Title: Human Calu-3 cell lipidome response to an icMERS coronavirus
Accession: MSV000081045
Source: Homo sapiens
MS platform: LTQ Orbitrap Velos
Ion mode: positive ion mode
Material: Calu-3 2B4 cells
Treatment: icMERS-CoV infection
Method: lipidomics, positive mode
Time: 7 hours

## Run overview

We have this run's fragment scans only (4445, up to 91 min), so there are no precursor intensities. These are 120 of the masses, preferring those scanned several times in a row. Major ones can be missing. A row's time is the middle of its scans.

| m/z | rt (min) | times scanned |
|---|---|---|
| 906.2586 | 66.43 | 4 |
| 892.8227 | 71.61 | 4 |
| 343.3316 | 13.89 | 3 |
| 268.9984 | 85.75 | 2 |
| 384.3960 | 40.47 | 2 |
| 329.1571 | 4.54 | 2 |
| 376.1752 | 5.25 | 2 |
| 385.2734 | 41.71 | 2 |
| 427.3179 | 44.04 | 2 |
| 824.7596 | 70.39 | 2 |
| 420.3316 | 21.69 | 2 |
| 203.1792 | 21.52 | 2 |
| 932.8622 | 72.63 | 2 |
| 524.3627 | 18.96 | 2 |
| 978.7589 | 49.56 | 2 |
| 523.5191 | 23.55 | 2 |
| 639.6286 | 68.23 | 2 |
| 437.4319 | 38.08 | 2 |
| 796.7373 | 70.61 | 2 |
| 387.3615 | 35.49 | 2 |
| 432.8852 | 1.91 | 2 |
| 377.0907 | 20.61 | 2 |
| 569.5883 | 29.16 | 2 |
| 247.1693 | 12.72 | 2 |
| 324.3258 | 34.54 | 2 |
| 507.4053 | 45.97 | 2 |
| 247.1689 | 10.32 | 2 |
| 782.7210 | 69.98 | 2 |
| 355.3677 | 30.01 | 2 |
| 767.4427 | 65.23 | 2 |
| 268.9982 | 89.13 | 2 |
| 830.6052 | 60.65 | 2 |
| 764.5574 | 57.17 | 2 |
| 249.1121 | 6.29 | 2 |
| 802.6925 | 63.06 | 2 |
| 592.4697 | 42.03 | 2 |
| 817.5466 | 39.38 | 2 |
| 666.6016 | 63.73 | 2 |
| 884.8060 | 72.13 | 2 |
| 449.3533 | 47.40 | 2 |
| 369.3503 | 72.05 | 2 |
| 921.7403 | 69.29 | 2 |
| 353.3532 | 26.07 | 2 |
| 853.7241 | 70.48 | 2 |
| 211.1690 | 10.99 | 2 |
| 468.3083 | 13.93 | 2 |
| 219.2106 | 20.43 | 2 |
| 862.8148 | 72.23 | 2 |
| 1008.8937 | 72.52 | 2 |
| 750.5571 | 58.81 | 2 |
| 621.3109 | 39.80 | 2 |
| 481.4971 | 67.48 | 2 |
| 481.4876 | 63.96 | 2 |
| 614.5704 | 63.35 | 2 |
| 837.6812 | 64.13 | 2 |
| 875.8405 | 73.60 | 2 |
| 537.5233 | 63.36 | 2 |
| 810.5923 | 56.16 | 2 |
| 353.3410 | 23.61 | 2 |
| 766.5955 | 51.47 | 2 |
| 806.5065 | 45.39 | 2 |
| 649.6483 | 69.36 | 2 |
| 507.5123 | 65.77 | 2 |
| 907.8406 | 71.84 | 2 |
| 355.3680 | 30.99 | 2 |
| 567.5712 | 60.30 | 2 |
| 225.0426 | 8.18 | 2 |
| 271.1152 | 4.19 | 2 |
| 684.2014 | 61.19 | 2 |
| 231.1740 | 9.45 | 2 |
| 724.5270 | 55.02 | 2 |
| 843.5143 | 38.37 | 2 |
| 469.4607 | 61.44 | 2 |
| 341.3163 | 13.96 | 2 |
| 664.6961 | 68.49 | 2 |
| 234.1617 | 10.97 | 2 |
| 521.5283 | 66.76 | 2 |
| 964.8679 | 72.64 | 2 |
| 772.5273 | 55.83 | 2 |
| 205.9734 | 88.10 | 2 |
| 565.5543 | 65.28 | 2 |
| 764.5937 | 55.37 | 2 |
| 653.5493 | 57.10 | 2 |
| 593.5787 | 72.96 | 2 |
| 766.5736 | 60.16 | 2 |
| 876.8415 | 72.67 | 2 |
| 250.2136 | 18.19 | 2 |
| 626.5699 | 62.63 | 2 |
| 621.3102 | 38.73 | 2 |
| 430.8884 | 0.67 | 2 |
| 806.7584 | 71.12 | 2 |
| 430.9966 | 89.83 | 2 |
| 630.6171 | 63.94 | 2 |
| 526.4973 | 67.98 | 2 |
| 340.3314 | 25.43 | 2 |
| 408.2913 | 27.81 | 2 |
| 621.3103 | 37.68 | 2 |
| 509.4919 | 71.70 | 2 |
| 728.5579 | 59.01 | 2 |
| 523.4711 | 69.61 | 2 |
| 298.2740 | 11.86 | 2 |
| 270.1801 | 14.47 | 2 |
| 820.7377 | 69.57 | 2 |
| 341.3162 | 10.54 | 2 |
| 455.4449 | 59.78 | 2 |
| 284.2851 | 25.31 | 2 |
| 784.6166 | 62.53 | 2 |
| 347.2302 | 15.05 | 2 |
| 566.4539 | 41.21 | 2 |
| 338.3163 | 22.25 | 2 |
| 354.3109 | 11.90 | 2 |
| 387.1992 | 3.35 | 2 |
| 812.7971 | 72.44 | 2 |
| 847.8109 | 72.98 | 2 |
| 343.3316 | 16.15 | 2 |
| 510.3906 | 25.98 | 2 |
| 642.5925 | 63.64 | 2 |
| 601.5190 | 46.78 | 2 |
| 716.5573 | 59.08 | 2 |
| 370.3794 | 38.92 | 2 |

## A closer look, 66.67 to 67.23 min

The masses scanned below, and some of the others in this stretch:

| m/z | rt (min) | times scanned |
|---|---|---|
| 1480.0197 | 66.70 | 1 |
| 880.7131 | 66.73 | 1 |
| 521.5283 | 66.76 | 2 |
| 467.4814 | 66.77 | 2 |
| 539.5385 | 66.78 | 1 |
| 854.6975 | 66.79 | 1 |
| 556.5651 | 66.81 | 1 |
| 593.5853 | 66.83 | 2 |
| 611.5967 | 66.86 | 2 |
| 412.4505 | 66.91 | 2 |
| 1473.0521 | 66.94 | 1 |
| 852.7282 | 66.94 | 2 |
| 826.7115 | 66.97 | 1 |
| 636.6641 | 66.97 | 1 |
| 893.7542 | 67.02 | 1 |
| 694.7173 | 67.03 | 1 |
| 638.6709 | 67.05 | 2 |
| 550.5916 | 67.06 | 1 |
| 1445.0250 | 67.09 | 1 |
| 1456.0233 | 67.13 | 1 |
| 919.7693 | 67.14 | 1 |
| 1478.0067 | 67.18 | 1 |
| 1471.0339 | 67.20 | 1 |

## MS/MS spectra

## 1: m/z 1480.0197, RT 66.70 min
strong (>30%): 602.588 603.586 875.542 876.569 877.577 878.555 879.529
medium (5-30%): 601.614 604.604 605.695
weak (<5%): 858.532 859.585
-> Ion formula probably C81H148NaO17P2+. What was isolated is the M+2 isotope of that ion.

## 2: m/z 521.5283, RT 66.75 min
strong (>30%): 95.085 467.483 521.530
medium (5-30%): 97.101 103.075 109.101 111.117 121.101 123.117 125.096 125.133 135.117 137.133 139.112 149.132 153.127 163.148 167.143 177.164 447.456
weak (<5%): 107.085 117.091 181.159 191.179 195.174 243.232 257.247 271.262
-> Likely inorganic or metal-containing ion. This scan alone may not settle the call.

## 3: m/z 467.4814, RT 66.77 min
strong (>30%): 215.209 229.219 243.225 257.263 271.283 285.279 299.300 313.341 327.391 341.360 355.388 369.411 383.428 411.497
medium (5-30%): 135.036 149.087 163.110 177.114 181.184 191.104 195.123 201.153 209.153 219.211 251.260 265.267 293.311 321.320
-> Ion formula probably C31H63O2+. This scan alone may not settle the call. Some main peaks are unassigned, so the spectrum may be mixed.

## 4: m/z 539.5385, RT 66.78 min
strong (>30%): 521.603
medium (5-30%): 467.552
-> Ion formula probably C35H71O3+. Another ion of the same compound would help confirm this. Some main peaks are unassigned, so the spectrum may be mixed.

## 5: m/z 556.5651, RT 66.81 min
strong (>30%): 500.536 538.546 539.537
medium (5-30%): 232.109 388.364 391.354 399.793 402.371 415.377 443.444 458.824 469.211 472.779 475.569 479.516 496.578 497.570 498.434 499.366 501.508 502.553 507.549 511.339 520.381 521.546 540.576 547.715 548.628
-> Ion formula probably C35H74NO3+.

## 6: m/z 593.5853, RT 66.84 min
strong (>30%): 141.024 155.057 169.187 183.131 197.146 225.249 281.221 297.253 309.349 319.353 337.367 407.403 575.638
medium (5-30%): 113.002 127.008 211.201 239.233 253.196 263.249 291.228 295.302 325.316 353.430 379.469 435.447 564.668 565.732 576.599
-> Ion formula probably C39H77O3+. This scan alone may not settle the call.

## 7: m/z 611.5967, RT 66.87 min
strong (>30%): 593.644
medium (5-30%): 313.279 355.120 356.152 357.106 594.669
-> Composition C39H79O4+; not identified further. This scan alone may not settle the call. Some main peaks are unassigned, so the spectrum may be mixed.

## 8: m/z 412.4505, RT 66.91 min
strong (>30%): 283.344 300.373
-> Composition C27H58NO+; not identified further. This scan alone may not settle the call.

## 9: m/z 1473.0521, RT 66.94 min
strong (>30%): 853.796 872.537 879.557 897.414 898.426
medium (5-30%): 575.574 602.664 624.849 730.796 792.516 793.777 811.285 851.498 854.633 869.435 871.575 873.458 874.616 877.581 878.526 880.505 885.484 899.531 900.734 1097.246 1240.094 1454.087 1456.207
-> Ion formula probably C81H152NO17P2+. This scan alone may not settle the call. Some main peaks are unassigned, so the spectrum may be mixed.

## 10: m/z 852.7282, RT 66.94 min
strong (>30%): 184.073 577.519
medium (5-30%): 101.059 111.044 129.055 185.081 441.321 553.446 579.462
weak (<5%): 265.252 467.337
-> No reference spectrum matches. Formula: undetermined. Low-mass fragments fit 129.055 C6H9O3+, 111.044 C6H7O2+.

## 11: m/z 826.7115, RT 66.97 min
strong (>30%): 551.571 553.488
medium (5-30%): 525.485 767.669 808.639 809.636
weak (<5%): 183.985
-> Composition C49H96NO8+; not identified further. This scan alone may not settle the call.

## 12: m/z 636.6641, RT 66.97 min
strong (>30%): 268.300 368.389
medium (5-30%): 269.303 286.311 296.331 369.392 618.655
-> Composition C42H86NO2+; not identified further.
Peaks: 268.300 C18H38N+ | 286.311 C18H40NO+ | 296.331 C20H42N+ | 368.389 C24H50NO+ | 618.655 C42H84NO+ loss of H2O

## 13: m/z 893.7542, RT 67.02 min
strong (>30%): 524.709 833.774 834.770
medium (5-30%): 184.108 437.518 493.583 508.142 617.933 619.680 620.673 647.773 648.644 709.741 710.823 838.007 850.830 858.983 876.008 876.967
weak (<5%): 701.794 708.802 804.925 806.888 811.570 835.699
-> Ion formula probably C53H101N2O8+. Another ion of the same compound would help confirm this.

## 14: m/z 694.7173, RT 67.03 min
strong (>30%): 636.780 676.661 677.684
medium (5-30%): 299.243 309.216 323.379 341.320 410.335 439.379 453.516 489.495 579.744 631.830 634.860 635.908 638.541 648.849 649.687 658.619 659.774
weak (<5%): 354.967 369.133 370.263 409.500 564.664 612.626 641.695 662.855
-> Likely inorganic or metal-containing ion.

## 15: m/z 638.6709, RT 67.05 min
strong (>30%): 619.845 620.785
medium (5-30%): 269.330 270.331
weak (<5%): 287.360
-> Composition C42H86NO2+; not identified further. What was isolated is the M+2 isotope of that ion.

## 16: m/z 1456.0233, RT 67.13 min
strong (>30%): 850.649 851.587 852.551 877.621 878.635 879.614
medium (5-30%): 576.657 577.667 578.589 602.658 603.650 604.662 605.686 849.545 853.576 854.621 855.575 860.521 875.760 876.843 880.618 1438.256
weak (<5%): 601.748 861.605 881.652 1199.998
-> Ion formula probably C81H149O17P2+. Another ion of the same compound would help confirm this. Some main peaks are unassigned, so the spectrum may be mixed.

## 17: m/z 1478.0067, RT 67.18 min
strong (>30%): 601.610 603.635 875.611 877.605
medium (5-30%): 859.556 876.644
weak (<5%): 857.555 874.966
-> Ion formula probably C81H148NaO17P2+. This scan alone may not settle the call. Some main peaks are unassigned, so the spectrum may be mixed.

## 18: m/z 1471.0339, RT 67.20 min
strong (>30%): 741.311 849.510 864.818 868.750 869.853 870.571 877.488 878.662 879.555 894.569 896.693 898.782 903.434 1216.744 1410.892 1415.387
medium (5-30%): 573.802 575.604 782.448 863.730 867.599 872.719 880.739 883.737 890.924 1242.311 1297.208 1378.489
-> Ion formula probably C81H150NO17P2+. Some main peaks are unassigned, so the spectrum may be mixed.

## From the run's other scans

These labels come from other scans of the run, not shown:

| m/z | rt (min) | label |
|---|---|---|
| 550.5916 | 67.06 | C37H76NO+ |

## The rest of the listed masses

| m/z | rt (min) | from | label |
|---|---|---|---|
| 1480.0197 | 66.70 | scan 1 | perhaps an isotope peak of C81H148NaO17P2+ |
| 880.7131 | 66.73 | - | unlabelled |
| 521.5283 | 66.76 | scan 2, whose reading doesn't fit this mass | unlabelled |
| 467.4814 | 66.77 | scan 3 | tentatively C31H63O2+ (the spectrum may be mixed) |
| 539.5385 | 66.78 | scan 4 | tentatively C35H71O3+ (the spectrum may be mixed) |
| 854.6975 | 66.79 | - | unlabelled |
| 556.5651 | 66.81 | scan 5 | tentatively C35H74NO3+ |
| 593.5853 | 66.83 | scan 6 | tentatively C39H77O3+ |
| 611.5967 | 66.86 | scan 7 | probably C39H79O4+ (the spectrum may be mixed) |
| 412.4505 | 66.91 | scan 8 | probably C27H58NO+ |
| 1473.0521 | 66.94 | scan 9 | tentatively C81H152NO17P2+ (the spectrum may be mixed) |
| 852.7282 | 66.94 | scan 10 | unlabelled |
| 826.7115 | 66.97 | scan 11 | probably C49H96NO8+ |
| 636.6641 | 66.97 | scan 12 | C42H86NO2+ |
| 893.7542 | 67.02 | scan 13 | tentatively C53H101N2O8+ |
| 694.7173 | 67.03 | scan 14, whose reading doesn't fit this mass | unlabelled |
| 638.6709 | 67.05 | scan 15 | perhaps an isotope peak of C42H86NO2+ |
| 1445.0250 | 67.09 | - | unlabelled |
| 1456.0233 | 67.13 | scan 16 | tentatively C81H149O17P2+ (the spectrum may be mixed) |
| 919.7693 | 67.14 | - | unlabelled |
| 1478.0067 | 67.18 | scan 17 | tentatively C81H148NaO17P2+ (the spectrum may be mixed) |
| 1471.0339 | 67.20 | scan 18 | tentatively C81H150NO17P2+ (the spectrum may be mixed) |